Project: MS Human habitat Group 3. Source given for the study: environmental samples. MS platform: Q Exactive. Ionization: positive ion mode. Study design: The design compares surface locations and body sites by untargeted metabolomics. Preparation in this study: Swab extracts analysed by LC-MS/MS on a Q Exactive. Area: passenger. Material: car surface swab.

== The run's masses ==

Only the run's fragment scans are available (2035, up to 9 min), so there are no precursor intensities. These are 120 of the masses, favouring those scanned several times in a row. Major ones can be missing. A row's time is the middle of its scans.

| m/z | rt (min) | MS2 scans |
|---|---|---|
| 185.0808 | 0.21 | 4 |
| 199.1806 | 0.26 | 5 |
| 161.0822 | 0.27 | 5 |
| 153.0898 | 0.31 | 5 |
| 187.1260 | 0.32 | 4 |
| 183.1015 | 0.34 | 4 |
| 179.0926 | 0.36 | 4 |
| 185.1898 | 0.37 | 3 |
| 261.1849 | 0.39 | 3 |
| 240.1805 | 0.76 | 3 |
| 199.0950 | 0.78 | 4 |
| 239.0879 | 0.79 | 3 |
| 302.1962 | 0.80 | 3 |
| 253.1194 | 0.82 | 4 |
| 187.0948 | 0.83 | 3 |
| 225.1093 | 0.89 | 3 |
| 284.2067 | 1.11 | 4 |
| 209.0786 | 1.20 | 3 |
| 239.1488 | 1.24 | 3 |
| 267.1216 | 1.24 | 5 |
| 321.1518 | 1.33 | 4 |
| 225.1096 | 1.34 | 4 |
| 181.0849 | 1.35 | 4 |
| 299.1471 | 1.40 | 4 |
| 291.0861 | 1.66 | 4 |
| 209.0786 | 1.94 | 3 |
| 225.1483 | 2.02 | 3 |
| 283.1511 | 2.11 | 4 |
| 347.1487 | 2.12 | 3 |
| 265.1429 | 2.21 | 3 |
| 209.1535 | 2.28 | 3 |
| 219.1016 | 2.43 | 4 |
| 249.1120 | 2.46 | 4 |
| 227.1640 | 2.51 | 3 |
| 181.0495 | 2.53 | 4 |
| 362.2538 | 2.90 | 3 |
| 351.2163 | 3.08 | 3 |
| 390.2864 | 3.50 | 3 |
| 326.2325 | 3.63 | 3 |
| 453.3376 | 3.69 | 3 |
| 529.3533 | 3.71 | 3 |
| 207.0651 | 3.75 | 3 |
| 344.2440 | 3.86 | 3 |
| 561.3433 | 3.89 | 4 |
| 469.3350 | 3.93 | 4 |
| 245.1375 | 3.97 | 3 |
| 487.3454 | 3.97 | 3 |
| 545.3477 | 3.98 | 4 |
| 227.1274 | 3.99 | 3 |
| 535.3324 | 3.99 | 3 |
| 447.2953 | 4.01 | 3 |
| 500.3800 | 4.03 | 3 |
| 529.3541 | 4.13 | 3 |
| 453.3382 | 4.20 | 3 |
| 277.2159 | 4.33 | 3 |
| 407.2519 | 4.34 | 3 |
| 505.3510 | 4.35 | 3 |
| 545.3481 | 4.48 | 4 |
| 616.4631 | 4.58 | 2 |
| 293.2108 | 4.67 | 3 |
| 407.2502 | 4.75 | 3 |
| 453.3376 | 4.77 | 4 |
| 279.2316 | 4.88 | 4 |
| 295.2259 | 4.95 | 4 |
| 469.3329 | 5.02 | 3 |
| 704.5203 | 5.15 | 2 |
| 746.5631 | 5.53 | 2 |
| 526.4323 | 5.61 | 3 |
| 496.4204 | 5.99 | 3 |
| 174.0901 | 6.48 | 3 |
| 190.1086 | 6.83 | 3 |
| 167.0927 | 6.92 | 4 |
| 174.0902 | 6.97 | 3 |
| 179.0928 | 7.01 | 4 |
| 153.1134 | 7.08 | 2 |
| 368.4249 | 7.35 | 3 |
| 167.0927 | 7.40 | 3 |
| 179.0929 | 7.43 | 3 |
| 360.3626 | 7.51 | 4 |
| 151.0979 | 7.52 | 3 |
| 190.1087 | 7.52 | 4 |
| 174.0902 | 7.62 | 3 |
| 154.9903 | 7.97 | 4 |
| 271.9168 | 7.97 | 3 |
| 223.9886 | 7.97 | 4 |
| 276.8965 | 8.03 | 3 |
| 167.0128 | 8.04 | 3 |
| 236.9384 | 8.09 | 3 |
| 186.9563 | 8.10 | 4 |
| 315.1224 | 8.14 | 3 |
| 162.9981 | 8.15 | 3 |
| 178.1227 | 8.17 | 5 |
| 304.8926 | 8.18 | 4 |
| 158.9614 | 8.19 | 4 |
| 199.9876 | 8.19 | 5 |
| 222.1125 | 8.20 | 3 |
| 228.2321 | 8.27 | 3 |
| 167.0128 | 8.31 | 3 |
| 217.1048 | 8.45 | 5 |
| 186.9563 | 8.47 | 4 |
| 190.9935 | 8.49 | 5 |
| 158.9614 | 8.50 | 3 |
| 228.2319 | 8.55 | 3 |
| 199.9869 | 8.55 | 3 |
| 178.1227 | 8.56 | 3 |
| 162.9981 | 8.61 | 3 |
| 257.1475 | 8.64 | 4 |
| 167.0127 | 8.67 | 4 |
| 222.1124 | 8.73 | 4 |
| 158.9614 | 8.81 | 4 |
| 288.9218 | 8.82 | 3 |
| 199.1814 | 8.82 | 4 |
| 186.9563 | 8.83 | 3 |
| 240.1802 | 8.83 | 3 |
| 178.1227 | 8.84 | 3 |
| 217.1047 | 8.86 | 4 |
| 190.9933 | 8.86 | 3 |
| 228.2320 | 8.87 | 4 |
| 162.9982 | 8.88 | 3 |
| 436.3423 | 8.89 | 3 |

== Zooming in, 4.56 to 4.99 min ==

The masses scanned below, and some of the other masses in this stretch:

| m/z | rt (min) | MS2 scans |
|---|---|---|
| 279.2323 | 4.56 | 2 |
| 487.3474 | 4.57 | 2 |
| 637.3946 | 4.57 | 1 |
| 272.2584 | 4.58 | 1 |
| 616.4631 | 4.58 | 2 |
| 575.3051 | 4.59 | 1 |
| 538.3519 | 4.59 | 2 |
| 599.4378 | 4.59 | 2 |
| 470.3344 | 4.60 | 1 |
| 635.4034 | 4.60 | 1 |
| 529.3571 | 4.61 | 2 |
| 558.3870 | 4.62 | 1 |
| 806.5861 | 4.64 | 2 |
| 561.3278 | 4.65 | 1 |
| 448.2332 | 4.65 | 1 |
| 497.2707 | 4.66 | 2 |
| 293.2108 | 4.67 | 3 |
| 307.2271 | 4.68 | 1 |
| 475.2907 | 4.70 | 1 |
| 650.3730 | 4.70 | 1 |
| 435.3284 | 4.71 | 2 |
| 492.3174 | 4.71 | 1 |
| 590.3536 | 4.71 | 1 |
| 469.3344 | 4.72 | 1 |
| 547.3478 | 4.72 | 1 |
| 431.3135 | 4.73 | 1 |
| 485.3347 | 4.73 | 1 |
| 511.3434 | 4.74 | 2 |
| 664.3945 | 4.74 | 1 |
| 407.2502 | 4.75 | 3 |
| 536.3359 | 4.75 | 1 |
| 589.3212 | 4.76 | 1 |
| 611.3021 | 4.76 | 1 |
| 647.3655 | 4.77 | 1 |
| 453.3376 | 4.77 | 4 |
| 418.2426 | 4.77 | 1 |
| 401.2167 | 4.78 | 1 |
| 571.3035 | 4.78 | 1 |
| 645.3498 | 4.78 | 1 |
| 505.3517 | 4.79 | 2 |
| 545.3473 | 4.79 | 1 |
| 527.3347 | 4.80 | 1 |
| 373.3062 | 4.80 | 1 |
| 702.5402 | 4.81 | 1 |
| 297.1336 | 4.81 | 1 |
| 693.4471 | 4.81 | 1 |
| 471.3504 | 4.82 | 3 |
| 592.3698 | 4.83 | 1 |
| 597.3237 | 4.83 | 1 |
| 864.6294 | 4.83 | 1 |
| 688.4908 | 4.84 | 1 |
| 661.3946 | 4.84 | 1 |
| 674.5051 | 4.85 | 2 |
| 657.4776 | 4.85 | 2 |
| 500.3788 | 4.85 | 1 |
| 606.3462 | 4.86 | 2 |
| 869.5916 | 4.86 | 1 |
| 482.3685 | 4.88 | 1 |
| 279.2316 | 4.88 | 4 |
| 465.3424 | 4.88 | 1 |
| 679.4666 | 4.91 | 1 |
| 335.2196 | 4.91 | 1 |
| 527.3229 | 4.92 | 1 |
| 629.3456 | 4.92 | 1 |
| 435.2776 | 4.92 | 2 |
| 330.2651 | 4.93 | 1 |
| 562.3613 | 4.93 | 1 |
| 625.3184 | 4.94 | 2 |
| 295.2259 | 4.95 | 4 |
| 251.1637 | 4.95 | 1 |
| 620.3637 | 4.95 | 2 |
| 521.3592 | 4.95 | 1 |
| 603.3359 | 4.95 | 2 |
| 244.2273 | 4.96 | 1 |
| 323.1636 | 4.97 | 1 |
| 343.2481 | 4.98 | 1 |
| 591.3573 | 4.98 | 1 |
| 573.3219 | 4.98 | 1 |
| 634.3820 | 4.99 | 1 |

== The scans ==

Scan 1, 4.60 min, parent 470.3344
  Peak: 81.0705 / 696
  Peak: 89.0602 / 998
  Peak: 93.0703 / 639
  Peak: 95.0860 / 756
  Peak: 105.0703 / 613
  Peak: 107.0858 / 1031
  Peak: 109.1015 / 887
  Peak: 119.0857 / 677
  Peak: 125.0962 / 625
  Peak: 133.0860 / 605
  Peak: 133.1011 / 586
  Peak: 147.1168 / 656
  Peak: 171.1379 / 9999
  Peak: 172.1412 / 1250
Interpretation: Tentatively CCCCCCCC(=O)OCCOCCOCCOCCOCCOCCOCCO (C22H44O9, [M+NH4]+). Estimated probability 0.57.
Structure candidates for C22H44O9 [M+NH4]+, most likely first: CCCCCCCC(=O)OCCOCCOCCOCCOCCOCCOCCO (57%); other (43%)
Assigned peaks: 81.0705: C6H9+; 89.0602: C4H9O2+; 93.0703: C7H9+; 95.0860: C7H11+; 105.0703: C8H9+; 107.0858: C8H11+; 109.1015: C8H13+; 119.0857: C9H11+; 125.0962: C8H13O+; 147.1168: C11H15+; 171.1379: C10H19O2+

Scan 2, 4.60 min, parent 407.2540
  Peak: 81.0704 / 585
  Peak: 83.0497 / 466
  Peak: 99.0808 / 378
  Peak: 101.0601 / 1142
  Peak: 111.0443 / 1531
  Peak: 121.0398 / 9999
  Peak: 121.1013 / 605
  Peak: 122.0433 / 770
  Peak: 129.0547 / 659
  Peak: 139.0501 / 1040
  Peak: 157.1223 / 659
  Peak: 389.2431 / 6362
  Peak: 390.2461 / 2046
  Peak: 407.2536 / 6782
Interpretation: C22H35N2O5+; most likely C22H34N2O5 as [M+H]+. No structure assigned. Estimated probability 0.82.
Structure candidates for C22H34N2O5 [M+H]+, most likely first: O=C(O)CCCCCCCCCCCCCCC(=O)Nc1ncccc1C(=O)O (in silico) (18%); other (82%)
Assigned peaks: 81.0704: C6H9+; 83.0497: C5H7O+; 101.0601: C5H9O2+; 111.0443: C6H7O2+; 121.0398: C6H5N2O+; 121.1013: C9H13+; 129.0547: C6H9O3+; 139.0501: C6H7N2O2+; 157.1223: C9H17O2+; 389.2431: C22H33N2O4+ loss of H2O; 407.2536: precursor

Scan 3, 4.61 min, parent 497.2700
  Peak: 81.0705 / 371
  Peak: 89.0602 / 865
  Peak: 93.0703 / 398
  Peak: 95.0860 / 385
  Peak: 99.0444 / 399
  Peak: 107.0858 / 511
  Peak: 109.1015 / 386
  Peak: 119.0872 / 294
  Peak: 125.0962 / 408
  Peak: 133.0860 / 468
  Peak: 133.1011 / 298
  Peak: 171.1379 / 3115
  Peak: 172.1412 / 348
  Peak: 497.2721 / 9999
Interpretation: Appears at about the same time as scan 1, and together they fit one molecule, C22H44O9, as [M+NH4]+ there and [M+2Na-H]+ here. From this scan alone: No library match. No formula scored well. Small ions: 125.0962 C8H13O+, 109.1015 C8H13+, 107.0858 C8H11+, 99.0444 C5H7O2+, 95.0860 C7H11+, 93.0703 C7H9+, 89.0602 C4H9O2+, 81.0705 C6H9+.

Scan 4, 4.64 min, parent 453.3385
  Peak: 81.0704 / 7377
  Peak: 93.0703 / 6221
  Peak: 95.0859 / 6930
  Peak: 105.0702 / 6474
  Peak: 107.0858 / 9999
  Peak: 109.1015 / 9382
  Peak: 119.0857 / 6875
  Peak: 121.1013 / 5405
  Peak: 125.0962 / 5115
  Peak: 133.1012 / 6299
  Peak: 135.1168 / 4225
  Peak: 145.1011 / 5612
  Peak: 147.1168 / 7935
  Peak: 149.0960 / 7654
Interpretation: Ion formula C30H45O3+; adduct and structure open. Estimated probability 0.99.
Assigned peaks: 81.0704: C6H9+; 93.0703: C7H9+; 95.0859: C7H11+; 105.0702: C8H9+; 107.0858: C8H11+; 109.1015: C8H13+; 119.0857: C9H11+; 121.1013: C9H13+; 125.0962: C8H13O+; 135.1168: C10H15+; 145.1011: C11H13+; 147.1168: C11H15+; 149.0960: C10H13O+

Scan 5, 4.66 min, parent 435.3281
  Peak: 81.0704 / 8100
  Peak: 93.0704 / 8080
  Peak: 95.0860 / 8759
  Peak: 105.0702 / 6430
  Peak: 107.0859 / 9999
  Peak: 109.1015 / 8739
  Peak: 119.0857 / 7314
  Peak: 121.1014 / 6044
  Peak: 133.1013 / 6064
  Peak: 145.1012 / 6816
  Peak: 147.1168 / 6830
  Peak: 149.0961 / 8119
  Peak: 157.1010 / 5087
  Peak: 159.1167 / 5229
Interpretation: Ion formula C30H43O2+; adduct and structure open. Estimated probability 0.98. Likely class: Prenol lipids.
Assigned peaks: 81.0704: C6H9+; 93.0704: C7H9+; 95.0860: C7H11+; 105.0702: C8H9+; 107.0859: C8H11+; 109.1015: C8H13+; 119.0857: C9H11+; 121.1014: C9H13+; 145.1012: C11H13+; 147.1168: C11H15+; 149.0961: C10H13O+; 157.1010: C12H13+; 159.1167: C12H15+

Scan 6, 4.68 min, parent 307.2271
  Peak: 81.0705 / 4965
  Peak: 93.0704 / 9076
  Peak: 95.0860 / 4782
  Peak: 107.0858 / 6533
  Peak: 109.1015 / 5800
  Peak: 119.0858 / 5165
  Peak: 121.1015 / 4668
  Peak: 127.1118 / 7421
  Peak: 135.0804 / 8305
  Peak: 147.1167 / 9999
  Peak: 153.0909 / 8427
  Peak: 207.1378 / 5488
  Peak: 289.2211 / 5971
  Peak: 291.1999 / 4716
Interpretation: C19H31O3+; most likely C19H30O3 as [M+H]+. No structure assigned. Estimated probability 0.80.
Assigned peaks: 81.0705: C6H9+; 93.0704: C7H9+; 95.0860: C7H11+; 107.0858: C8H11+; 109.1015: C8H13+; 119.0858: C9H11+; 121.1015: C9H13+; 127.1118: C8H15O+; 135.0804: C9H11O+; 147.1167: C11H15+; 153.0909: C9H13O2+; 207.1378: C13H19O2+

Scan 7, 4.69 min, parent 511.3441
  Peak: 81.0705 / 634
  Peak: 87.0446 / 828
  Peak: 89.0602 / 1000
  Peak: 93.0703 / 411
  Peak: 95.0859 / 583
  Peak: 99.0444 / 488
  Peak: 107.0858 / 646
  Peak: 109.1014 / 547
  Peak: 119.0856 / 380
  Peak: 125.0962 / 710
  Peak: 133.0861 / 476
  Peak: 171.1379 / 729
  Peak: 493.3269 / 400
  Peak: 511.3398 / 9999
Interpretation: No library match. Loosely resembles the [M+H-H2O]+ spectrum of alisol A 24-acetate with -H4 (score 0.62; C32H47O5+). No formula scored well. Small ions: 125.0962 C8H13O+, 119.0856 C9H11+, 109.1014 C8H13+, 107.0858 C8H11+, 99.0444 C5H7O2+, 95.0859 C7H11+, 93.0703 C7H9+, 89.0602 C4H9O2+, 87.0446 C4H7O2+, 81.0705 C6H9+.

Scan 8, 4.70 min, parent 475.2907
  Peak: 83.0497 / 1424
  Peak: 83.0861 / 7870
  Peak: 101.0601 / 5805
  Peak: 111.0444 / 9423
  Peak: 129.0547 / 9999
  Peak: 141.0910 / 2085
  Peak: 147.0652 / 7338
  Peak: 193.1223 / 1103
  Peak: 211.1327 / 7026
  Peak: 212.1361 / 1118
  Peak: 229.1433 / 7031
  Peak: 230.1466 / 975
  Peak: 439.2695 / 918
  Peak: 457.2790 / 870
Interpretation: C24H43O9+; most likely C24H42O9 as [M+H]+. No structure assigned. Estimated probability 0.94.
Structure candidates for C24H42O9 [M+H]+, most likely first: O=C(O)CCCCC(=O)OCCCCCCOC(=O)CCCCC(=O)OCCCCCCO (in silico) (12%); other (88%)
Assigned peaks: 83.0497: C5H7O+; 83.0861: C6H11+; 101.0601: C5H9O2+; 111.0444: C6H7O2+; 129.0547: C6H9O3+; 141.0910: C8H13O2+; 147.0652: C6H11O4+; 193.1223: C12H17O2+; 211.1327: C12H19O3+; 229.1433: C12H21O4+; 439.2695: C24H39O7+ loss of 2 H2O; 457.2790: C24H41O8+ loss of H2O

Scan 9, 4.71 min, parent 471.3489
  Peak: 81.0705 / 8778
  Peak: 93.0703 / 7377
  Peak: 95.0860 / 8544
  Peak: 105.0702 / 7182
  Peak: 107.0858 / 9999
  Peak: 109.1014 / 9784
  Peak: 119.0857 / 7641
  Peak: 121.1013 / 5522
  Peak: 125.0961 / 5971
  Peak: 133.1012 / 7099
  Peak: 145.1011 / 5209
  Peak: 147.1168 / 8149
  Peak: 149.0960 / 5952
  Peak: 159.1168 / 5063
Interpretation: C30H47O4+; most likely C30H46O4 as [M+H]+. No structure assigned. Estimated probability 0.84.
Assigned peaks: 81.0705: C6H9+; 93.0703: C7H9+; 95.0860: C7H11+; 105.0702: C8H9+; 107.0858: C8H11+; 109.1014: C8H13+; 119.0857: C9H11+; 121.1013: C9H13+; 125.0961: C8H13O+; 145.1011: C11H13+; 147.1168: C11H15+; 149.0960: C10H13O+; 159.1168: C12H15+

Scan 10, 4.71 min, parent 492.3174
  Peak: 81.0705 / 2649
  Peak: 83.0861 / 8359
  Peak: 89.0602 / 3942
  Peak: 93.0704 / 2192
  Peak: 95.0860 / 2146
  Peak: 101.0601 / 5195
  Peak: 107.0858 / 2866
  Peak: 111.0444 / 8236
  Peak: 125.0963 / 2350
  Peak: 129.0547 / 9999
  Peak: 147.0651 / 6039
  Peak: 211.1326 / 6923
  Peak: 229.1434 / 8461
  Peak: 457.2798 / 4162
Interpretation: Comes out with scan 8, and the two masses fit one molecule, C24H42O9, as [M+H]+ there and [M+NH4]+ here. The ion is then C24H46NO9+.
Structure candidates for C24H42O9 [M+NH4]+, most likely first: O=C(O)CCCCC(=O)OCCCCCCOC(=O)CCCCC(=O)OCCCCCCO (in silico) (12%); other (88%)
Assigned peaks: 81.0705: C6H9+; 83.0861: C6H11+; 89.0602: C4H9O2+; 93.0704: C7H9+; 95.0860: C7H11+; 101.0601: C5H9O2+; 107.0858: C8H11+; 111.0444: C6H7O2+; 125.0963: C8H13O+; 129.0547: C6H9O3+; 147.0651: C6H11O4+; 211.1326: C12H19O3+; 229.1434: C12H21O4+; 457.2798: C24H41O8+ loss of H2O + NH3

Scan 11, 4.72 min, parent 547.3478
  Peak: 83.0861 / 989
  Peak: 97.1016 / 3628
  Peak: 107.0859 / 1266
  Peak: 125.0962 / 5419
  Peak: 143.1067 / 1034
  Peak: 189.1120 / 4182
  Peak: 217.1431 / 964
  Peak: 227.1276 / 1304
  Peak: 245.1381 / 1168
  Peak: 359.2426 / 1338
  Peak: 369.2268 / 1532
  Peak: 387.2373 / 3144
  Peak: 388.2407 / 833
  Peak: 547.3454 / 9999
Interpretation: C28H51O10+; most likely C28H50O10 as [M+H]+. No structure assigned. Estimated probability 0.85.
Assigned peaks: 83.0861: C6H11+; 97.1016: C7H13+; 107.0859: C8H11+; 125.0962: C8H13O+; 143.1067: C8H15O2+; 189.1120: C9H17O4+; 217.1431: C11H21O4+; 227.1276: C12H19O4+; 245.1381: C12H21O5+; 359.2426: C19H35O6+; 369.2268: C20H33O6+; 387.2373: C20H35O7+; 547.3454: precursor

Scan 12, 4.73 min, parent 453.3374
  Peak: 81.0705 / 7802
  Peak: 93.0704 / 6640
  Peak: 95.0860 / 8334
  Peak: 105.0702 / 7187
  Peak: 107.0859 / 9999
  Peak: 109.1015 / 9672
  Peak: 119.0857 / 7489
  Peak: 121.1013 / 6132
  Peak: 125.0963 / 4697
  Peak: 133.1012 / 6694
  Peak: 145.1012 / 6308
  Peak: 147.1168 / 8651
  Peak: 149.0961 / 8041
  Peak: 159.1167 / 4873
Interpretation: Ion formula C30H45O3+; adduct and structure open. Estimated probability 0.99. Likely class: Prenol lipids.
Assigned peaks: 81.0705: C6H9+; 93.0704: C7H9+; 95.0860: C7H11+; 105.0702: C8H9+; 107.0859: C8H11+; 109.1015: C8H13+; 119.0857: C9H11+; 121.1013: C9H13+; 125.0963: C8H13O+; 145.1012: C11H13+; 147.1168: C11H15+; 149.0961: C10H13O+; 159.1167: C12H15+

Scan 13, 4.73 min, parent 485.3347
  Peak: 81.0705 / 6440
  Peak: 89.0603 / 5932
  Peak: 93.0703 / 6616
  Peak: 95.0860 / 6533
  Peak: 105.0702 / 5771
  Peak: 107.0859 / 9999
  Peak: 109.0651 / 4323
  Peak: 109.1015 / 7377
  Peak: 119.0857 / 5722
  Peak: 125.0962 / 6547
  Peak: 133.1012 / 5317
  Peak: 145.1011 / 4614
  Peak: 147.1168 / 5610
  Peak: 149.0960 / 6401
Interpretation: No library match. Candidate ion formulas, none certain: C22H50N2O7P+, score 0.30. Small ions: 147.1168 C11H15+, 145.1011 C11H13+, 125.0962 C8H13O+, 119.0857 C9H11+, 109.1015 C8H13+, 109.0651 C7H9O+, 107.0859 C8H11+, 105.0702 C8H9+, 95.0860 C7H11+, 93.0703 C7H9+, 89.0603 C4H9O2+, 81.0705 C6H9+.

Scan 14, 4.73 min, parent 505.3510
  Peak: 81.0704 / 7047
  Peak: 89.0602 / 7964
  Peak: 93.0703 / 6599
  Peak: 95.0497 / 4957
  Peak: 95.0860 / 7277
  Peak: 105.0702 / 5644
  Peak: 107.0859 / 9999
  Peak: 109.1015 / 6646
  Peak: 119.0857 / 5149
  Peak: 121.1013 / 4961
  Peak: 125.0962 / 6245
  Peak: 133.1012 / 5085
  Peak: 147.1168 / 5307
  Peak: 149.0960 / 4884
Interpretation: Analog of Enoxolone (CC1(C(=O)O)CCC2(C)CCC3(C)C(=C2C1)CC(=O)C1C2(C)CCC(O)C(C)(C)C2CCC13C); mass difference +34.0055, +H2O2. Formula C30H48O6, [M+H]+. Probably two hydroxyls across a double bond; the site is not known. The scaffold is a hypothesis.
Assigned peaks: 81.0704: C6H9+; 93.0703: C7H9+; 95.0497: C6H7O+; 95.0860: C7H11+; 105.0702: C8H9+; 107.0859: C8H11+; 109.1015: C8H13+; 119.0857: C9H11+; 121.1013: C9H13+; 147.1168: C11H15+; 149.0960: C10H13O+

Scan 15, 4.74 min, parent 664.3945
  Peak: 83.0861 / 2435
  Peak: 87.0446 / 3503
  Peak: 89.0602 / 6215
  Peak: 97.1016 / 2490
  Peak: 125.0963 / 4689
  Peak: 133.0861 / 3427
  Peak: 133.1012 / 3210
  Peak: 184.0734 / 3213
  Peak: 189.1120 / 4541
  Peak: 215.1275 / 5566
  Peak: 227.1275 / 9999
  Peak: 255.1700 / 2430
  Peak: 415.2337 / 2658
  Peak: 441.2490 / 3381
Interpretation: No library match. No formula scored well. Small ions: 125.0963 C8H13O+, 97.1016 C7H13+, 89.0602 C4H9O2+, 87.0446 C4H7O2+, 83.0861 C6H11+.

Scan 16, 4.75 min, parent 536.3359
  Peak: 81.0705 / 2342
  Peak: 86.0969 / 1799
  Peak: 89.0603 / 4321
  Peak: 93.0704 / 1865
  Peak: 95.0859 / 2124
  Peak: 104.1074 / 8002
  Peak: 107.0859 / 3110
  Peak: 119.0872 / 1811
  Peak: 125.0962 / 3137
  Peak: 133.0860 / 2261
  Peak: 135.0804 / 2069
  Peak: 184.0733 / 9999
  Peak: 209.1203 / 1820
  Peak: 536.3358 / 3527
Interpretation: A weak lead: LPC 18:2;O, C26H50NO8P, [M+H]+. This scan alone may not settle the call. Estimated probability 0.73.
Assigned peaks: 81.0705: C6H9+; 86.0969: C5H12N+; 89.0603: C4H9O2+; 93.0704: C7H9+; 95.0859: C7H11+; 104.1074: C5H14NO+; 107.0859: C8H11+; 125.0962: C8H13O+; 135.0804: C9H11O+; 184.0733: C5H15NO4P+; 209.1203: C15H15N+•; 536.3358: precursor

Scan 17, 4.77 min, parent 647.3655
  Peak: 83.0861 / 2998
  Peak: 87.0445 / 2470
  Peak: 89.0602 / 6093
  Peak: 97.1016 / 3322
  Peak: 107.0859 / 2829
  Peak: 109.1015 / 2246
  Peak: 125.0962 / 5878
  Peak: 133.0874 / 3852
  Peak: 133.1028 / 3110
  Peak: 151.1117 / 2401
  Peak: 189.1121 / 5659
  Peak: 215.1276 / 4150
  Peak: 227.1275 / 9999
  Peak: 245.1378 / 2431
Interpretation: Tentative composition C32H55O13+. Estimated probability 0.59.
Assigned peaks: 83.0861: C6H11+; 87.0445: C4H7O2+; 89.0602: C4H9O2+; 97.1016: C7H13+; 107.0859: C8H11+; 109.1015: C8H13+; 125.0962: C8H13O+; 151.1117: C10H15O+; 189.1121: C9H17O4+; 215.1276: C11H19O4+; 227.1275: C12H19O4+; 245.1378: C12H21O5+

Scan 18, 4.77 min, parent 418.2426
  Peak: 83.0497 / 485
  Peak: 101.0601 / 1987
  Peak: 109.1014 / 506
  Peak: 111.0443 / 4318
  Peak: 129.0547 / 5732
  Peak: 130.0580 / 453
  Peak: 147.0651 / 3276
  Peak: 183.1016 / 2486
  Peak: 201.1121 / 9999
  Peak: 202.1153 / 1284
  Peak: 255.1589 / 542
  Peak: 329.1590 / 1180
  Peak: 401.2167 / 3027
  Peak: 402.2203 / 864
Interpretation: Tentative composition C20H36NO8+. Another ion of the same compound would help confirm this. Estimated probability 0.79.
Assigned peaks: 83.0497: C5H7O+; 101.0601: C5H9O2+; 109.1014: C8H13+; 111.0443: C6H7O2+; 129.0547: C6H9O3+; 147.0651: C6H11O4+; 183.1016: C10H15O3+; 201.1121: C10H17O4+; 255.1589: C14H23O4+; 329.1590: C16H25O7+ loss of C4H11NO; 401.2167: C20H33O8+ loss of NH3

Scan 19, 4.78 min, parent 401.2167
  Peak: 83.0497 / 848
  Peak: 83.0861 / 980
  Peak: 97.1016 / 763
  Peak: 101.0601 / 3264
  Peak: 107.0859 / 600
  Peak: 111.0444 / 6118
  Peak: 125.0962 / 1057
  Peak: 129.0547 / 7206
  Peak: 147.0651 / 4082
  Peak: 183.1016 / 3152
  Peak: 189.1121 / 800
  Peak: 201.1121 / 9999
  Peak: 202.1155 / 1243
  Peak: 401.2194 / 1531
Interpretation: Ion formula C20H33O8+; adduct and structure open. Estimated probability 0.91.
Assigned peaks: 83.0497: C5H7O+; 83.0861: C6H11+; 97.1016: C7H13+; 101.0601: C5H9O2+; 107.0859: C8H11+; 111.0444: C6H7O2+; 125.0962: C8H13O+; 129.0547: C6H9O3+; 147.0651: C6H11O4+; 183.1016: C10H15O3+; 189.1121: C9H17O4+; 201.1121: C10H17O4+; 401.2194: precursor

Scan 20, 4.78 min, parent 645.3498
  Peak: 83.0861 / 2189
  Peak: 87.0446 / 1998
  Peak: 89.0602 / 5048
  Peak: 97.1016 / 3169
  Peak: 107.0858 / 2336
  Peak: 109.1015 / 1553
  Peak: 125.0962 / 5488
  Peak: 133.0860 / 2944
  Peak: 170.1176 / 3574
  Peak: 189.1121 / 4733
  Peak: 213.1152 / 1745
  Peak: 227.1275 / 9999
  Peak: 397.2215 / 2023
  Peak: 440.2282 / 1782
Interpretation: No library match. No formula scored well. Small ions: 125.0962 C8H13O+, 109.1015 C8H13+, 107.0858 C8H11+, 97.1016 C7H13+, 89.0602 C4H9O2+, 87.0446 C4H7O2+, 83.0861 C6H11+.

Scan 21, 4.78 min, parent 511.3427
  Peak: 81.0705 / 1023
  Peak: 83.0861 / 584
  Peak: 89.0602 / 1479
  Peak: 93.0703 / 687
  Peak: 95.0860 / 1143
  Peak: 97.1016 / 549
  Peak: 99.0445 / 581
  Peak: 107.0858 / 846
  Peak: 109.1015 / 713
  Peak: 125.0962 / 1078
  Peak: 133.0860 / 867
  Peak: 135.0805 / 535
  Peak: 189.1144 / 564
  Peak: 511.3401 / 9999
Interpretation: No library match. No formula scored well. Small ions: 135.0805 C9H11O+, 125.0962 C8H13O+, 109.1015 C8H13+, 107.0858 C8H11+, 99.0445 C5H7O2+, 97.1016 C7H13+, 95.0860 C7H11+, 93.0703 C7H9+, 89.0602 C4H9O2+, 83.0861 C6H11+, 81.0705 C6H9+.

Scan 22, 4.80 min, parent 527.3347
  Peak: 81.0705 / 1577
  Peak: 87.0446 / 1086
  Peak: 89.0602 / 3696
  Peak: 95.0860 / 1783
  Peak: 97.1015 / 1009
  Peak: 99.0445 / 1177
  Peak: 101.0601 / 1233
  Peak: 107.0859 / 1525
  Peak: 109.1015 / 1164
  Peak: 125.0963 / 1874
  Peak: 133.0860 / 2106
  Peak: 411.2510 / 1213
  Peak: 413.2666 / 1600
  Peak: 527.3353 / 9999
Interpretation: Appears at about the same time as scan 14, and the two masses fit one molecule, C30H48O6, as [M+H]+ there and [M+Na]+ here. The ion is then C30H48NaO6+.
Assigned peaks: 81.0705: C6H9+; 87.0446: C4H7O2+; 95.0860: C7H11+; 97.1015: C7H13+; 99.0445: C5H7O2+; 101.0601: C5H9O2+; 107.0859: C8H11+; 109.1015: C8H13+; 125.0963: C8H13O+; 411.2510: C24H36NaO4+; 413.2666: C24H38NaO4+; 527.3353: precursor

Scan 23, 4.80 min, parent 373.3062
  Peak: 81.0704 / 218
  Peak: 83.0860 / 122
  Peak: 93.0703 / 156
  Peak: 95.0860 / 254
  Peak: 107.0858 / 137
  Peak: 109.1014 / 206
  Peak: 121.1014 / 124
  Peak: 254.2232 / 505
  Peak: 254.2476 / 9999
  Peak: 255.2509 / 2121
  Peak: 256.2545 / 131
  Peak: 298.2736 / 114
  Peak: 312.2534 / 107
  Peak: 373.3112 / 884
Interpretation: Tentatively CCCCCCCCCCCCCC(=O)NCCN(CCO)CC(=O)O or a related isomer (C20H40N2O4, [M+H]+). Estimated probability 0.51. Likely class: Carboxylic acids and derivatives.
Assigned peaks: 254.2476: C16H32NO+

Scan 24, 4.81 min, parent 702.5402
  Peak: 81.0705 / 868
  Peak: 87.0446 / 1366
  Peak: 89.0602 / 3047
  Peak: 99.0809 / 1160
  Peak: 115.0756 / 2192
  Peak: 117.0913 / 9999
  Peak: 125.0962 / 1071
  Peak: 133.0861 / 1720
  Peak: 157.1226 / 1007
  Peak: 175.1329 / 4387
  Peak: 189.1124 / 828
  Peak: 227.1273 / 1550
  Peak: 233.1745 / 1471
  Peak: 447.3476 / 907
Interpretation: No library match. No formula scored well. Small ions: 157.1226 C9H17O2+, 125.0962 C8H13O+, 117.0913 C6H13O2+, 115.0756 C6H11O2+, 99.0809 C6H11O+, 89.0602 C4H9O2+, 87.0446 C4H7O2+, 81.0705 C6H9+.

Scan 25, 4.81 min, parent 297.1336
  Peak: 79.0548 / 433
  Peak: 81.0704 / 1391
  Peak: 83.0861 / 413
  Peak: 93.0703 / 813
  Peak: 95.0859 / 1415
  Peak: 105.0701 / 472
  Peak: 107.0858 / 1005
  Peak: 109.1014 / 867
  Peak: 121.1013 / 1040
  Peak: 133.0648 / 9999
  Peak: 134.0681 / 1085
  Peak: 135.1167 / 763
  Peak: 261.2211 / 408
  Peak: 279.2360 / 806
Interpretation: C15H21O6+; most likely C15H20O6 as [M+H]+. No structure assigned. Estimated probability 0.74.
Assigned peaks: 79.0548: C6H7+; 81.0704: C6H9+; 83.0861: C6H11+; 93.0703: C7H9+; 95.0859: C7H11+; 105.0701: C8H9+; 107.0858: C8H11+; 109.1014: C8H13+; 121.1013: C9H13+; 133.0648: C9H9O+; 135.1167: C10H15+

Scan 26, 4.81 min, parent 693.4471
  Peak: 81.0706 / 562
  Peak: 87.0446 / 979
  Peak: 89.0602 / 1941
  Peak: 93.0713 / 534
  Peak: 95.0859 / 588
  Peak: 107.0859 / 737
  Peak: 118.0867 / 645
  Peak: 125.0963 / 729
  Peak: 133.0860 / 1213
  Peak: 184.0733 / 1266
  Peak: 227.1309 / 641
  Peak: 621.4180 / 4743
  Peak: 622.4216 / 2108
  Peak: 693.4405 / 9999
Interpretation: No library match. No formula scored well. Small ions: 125.0963 C8H13O+, 118.0867 C5H12NO2+, 107.0859 C8H11+, 95.0859 C7H11+, 89.0602 C4H9O2+, 87.0446 C4H7O2+, 81.0706 C6H9+.

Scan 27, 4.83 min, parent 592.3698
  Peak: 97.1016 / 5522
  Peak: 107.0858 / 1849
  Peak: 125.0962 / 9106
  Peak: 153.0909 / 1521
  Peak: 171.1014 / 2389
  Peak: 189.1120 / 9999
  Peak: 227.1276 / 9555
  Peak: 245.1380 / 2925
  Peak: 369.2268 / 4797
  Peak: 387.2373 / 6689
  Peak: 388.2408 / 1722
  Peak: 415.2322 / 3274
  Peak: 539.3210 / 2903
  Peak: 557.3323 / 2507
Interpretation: C29H54NO11+; most likely C29H50O11 as [M+NH4]+. No structure assigned. Estimated probability 1.00.
Assigned peaks: 97.1016: C7H13+; 107.0858: C8H11+; 125.0962: C8H13O+; 153.0909: C9H13O2+; 171.1014: C9H15O3+; 189.1120: C9H17O4+; 227.1276: C12H19O4+; 245.1380: C12H21O5+; 369.2268: C20H33O6+; 387.2373: C20H35O7+; 415.2322: C21H35O8+; 539.3210: C29H47O9+ loss of 2 H2O + NH3; 557.3323: C29H49O10+ loss of H2O + NH3

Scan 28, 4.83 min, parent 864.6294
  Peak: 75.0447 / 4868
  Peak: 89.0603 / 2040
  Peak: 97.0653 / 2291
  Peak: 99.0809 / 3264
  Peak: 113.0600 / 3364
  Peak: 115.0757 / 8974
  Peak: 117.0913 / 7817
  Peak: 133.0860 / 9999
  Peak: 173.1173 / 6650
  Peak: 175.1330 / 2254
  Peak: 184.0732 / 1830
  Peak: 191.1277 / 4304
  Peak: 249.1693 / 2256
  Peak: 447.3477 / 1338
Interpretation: C42H90NO16+; most likely C42H86O16 as [M+NH4]+. No structure assigned. Estimated probability 0.73.
Assigned peaks: 75.0447: C3H7O2+; 89.0603: C4H9O2+; 97.0653: C6H9O+; 99.0809: C6H11O+; 113.0600: C6H9O2+; 115.0757: C6H11O2+; 117.0913: C6H13O2+; 173.1173: C9H17O3+; 175.1330: C9H19O3+; 191.1277: C9H19O4+; 249.1693: C12H25O5+; 447.3477: C28H47O4+

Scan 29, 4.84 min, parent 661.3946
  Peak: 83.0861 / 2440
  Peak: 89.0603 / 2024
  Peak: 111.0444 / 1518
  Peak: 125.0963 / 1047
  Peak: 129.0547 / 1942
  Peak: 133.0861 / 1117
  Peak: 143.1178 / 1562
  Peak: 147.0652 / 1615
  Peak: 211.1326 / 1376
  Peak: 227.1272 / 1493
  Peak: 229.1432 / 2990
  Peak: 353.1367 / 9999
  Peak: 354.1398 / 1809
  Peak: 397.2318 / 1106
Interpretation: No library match. No formula scored well. Small ions: 129.0547 C6H9O3+, 125.0963 C8H13O+, 111.0444 C6H7O2+, 89.0603 C4H9O2+, 83.0861 C6H11+.

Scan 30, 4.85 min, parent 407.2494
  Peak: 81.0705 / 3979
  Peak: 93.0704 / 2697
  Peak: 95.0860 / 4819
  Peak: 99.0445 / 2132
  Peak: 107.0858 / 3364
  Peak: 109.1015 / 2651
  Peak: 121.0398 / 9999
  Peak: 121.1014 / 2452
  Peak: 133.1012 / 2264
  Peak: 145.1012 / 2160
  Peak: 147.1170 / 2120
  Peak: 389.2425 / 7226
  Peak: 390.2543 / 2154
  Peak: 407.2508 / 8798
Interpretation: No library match. No formula scored well. Small ions: 147.1170 C11H15+, 145.1012 C11H13+, 121.1014 C9H13+, 109.1015 C8H13+, 107.0858 C8H11+, 99.0445 C5H7O2+, 95.0860 C7H11+, 93.0704 C7H9+, 81.0705 C6H9+.

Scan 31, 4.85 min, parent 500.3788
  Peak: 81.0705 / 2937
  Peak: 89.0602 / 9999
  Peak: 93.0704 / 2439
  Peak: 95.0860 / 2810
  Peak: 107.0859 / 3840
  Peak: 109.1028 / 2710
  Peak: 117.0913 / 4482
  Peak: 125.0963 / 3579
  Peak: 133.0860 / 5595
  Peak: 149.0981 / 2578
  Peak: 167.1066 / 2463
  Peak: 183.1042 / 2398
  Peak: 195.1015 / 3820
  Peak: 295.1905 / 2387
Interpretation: Ion formula C24H54NO9+; adduct and structure open. Estimated probability 1.00.
Assigned peaks: 81.0705: C6H9+; 89.0602: C4H9O2+; 93.0704: C7H9+; 95.0860: C7H11+; 107.0859: C8H11+; 117.0913: C6H13O2+; 125.0963: C8H13O+; 167.1066: C10H15O2+; 183.1042: C13H13N+•; 195.1015: C11H15O3+

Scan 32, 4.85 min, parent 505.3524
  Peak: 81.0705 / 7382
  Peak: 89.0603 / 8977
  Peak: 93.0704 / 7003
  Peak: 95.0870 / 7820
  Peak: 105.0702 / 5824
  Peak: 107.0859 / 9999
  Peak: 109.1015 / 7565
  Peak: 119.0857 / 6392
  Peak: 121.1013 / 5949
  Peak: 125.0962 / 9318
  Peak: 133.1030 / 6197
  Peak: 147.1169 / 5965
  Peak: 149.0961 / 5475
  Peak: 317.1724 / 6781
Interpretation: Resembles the [M+H]+ spectrum of Enoxolone (CC1(C(=O)O)CCC2(C)CCC3(C)C(=C2C1)CC(=O)C1C2(C)CCC(O)C(C)(C)C2CCC13C, m/z 471.3469); the precursor differs by +H2O2. Likely C30H48O6, observed as [M+H]+. The formula is firmer than the structure.
Assigned peaks: 81.0705: C6H9+; 93.0704: C7H9+; 105.0702: C8H9+; 107.0859: C8H11+; 109.1015: C8H13+; 119.0857: C9H11+; 121.1013: C9H13+; 147.1169: C11H15+; 149.0961: C10H13O+

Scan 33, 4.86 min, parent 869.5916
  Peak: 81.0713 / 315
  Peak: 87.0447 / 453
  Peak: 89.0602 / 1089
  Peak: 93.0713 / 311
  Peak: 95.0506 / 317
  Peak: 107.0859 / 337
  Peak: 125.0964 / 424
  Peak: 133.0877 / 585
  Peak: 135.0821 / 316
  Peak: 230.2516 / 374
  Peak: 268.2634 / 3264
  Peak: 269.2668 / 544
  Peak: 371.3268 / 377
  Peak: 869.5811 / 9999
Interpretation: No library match. No formula scored well. Small ions: 125.0964 C8H13O+, 107.0859 C8H11+, 89.0602 C4H9O2+, 87.0447 C4H7O2+.

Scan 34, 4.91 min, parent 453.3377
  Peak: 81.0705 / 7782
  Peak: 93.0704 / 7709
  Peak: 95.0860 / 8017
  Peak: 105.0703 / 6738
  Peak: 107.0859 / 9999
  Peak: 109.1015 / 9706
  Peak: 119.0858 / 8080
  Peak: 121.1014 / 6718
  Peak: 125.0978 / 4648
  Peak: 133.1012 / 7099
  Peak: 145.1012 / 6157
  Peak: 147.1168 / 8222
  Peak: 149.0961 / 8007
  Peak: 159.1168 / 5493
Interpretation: Ion formula C30H45O3+; adduct and structure open. Estimated probability 0.99.
Assigned peaks: 81.0705: C6H9+; 93.0704: C7H9+; 95.0860: C7H11+; 105.0703: C8H9+; 107.0859: C8H11+; 109.1015: C8H13+; 119.0858: C9H11+; 121.1014: C9H13+; 145.1012: C11H13+; 147.1168: C11H15+; 149.0961: C10H13O+; 159.1168: C12H15+

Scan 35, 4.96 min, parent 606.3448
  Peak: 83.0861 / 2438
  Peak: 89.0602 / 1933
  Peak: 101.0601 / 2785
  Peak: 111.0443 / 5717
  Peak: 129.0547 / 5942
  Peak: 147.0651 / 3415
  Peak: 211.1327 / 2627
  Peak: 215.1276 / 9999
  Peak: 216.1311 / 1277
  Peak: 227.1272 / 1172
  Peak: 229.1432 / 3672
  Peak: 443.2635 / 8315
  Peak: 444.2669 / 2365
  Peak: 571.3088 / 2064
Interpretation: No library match. No formula scored well. Mass differences fit H2O + NH3 to 571.3088. Small ions: 129.0547 C6H9O3+, 111.0443 C6H7O2+, 101.0601 C5H9O2+, 89.0602 C4H9O2+, 83.0861 C6H11+.

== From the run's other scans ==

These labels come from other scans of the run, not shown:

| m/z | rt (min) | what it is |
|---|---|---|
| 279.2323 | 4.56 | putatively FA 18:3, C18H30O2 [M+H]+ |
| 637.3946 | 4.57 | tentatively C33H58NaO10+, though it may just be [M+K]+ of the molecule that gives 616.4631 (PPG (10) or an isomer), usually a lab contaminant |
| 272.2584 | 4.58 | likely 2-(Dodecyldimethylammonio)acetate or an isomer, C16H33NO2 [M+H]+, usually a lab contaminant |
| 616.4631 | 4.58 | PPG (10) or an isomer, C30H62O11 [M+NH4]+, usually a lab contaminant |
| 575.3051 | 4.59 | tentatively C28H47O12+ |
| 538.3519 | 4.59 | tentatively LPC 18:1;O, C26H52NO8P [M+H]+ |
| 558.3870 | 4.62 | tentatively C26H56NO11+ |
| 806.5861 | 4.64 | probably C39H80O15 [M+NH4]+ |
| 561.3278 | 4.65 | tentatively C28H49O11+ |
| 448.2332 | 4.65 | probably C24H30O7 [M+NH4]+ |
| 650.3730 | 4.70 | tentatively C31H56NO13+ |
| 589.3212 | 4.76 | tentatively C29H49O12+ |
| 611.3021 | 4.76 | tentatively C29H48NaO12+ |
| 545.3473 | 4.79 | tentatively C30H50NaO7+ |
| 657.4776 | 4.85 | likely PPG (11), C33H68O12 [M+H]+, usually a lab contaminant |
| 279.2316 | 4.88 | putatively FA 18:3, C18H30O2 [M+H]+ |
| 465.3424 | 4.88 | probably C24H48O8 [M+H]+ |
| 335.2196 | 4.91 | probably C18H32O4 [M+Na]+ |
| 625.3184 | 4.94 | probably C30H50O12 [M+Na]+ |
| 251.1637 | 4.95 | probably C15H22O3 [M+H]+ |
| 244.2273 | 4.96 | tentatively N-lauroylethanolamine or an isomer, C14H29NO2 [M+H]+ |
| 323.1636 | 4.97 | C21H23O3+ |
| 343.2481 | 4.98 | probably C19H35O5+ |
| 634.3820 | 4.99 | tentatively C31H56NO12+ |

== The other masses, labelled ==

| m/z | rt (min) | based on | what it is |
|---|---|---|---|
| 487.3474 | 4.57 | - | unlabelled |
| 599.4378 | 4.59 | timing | probably [M+H]+ of the molecule that gives 616.4631 (PPG (10) or an isomer), usually a lab contaminant |
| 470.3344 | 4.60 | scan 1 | tentatively CCCCCCCC(=O)OCCOCCOCCOCCOCCOCCOCCO, C22H44O9 [M+NH4]+, usually a lab contaminant |
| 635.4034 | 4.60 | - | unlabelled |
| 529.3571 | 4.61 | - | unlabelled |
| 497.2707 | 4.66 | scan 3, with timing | probably [M+2Na-H]+ of the molecule that gives 470.3344 (tentatively CCCCCCCC(=O)OCCOCCOCCOCCOCCOCCOCCO), usually a lab contaminant |
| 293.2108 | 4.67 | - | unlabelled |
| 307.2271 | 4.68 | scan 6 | probably C19H30O3 [M+H]+ |
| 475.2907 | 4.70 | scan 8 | probably C24H42O9 [M+H]+ |
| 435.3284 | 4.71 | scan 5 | C30H43O2+ |
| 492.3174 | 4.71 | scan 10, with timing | probably [M+NH4]+ of the molecule that gives 475.2907 (C24H42O9) |
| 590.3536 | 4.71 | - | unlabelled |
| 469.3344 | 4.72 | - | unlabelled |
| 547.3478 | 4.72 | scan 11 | probably C28H50O10 [M+H]+ |
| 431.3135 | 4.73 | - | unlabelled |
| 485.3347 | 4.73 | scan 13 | unlabelled |
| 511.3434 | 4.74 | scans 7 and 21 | unlabelled |
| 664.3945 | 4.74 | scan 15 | unlabelled |
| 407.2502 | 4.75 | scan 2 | probably C22H34N2O5 [M+H]+ |
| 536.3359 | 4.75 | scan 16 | tentatively LPC 18:2;O, C26H50NO8P [M+H]+ |
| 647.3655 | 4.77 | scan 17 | tentatively C32H55O13+ |
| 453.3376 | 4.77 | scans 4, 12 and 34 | C30H45O3+ |
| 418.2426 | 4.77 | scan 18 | tentatively C20H36NO8+ |
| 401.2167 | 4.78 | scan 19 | C20H33O8+ |
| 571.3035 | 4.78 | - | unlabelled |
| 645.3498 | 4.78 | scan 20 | unlabelled |
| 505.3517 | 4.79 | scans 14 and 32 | probably C30H48O6 [M+H]+ |
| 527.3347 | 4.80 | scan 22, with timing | probably [M+Na]+ of the molecule that gives 505.3517 (C30H48O6) |
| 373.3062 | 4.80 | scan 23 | tentatively CCCCCCCCCCCCCC(=O)NCCN(CCO)CC(=O)O or an isomer, C20H40N2O4 [M+H]+, usually a lab contaminant |
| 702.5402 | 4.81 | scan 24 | unlabelled |
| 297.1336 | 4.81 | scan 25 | probably C15H20O6 [M+H]+ |
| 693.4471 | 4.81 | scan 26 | unlabelled |
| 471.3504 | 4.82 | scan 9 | probably C30H46O4 [M+H]+ |
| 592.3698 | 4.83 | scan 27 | probably C29H50O11 [M+NH4]+ |
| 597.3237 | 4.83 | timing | probably [M+Na]+ of the molecule that gives 592.3698 (C29H50O11) |
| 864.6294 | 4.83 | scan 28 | probably C42H86O16 [M+NH4]+ |
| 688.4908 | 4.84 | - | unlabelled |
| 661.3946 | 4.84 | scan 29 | unlabelled |
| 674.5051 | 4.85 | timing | probably [M+NH4]+ of the molecule that gives 657.4776 (likely PPG (11)), usually a lab contaminant |
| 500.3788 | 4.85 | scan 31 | C24H54NO9+ |
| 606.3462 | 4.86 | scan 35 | unlabelled |
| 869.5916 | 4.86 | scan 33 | unlabelled |
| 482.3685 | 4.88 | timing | probably [M+NH4]+ of the molecule that gives 465.3424 (C24H48O8) |
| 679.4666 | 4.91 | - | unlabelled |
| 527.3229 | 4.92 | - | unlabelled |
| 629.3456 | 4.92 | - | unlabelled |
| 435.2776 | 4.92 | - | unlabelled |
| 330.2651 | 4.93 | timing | probably [M+NH4]+ of the molecule that gives 335.2196 (C18H32O4) |
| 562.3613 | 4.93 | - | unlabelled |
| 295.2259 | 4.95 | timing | probably [M+H-H2O]+ of the molecule that gives 335.2196 (C18H32O4) |
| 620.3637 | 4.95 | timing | probably [M+NH4]+ of the molecule that gives 625.3184 (C30H50O12) |
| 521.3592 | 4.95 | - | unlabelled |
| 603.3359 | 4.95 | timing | probably [M+H]+ of the molecule that gives 625.3184 (C30H50O12) |
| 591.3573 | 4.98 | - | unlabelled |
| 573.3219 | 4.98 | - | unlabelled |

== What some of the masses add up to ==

- At 4.58 min, 2 masses probably come from one molecule, PPG (10) or an isomer (C30H62O11), usually a lab contaminant: 616.4631 [M+NH4]+ and 599.4378 [M+H]+.
- At 4.60 min, 2 masses probably come from one molecule, tentatively CCCCCCCC(=O)OCCOCCOCCOCCOCCOCCOCCO (C22H44O9), usually a lab contaminant: 470.3344 [M+NH4]+ and 497.2707 [M+2Na-H]+.
- At 4.70 min, 2 masses probably come from one molecule, C24H42O9: 475.2907 [M+H]+ and 492.3174 [M+NH4]+.
- At 4.79 min, 2 masses probably come from one molecule, C30H48O6: 505.3517 [M+H]+ and 527.3347 [M+Na]+.
- At 4.83 min, 2 masses probably come from one molecule, C29H50O11: 592.3698 [M+NH4]+ and 597.3237 [M+Na]+.
- At 4.85 min, 2 masses probably come from one molecule, likely PPG (11) (C33H68O12), usually a lab contaminant: 657.4776 [M+H]+ and 674.5051 [M+NH4]+.
- At 4.88 min, 2 masses probably come from one molecule, C24H48O8: 465.3424 [M+H]+ and 482.3685 [M+NH4]+.
- At 4.91 min, 3 masses probably come from one molecule, C18H32O4: 335.2196 [M+Na]+, 330.2651 [M+NH4]+ and 295.2259 [M+H-H2O]+.
- At 4.94 min, 3 masses probably come from one molecule, C30H50O12: 625.3184 [M+Na]+, 603.3359 [M+H]+ and 620.3637 [M+NH4]+.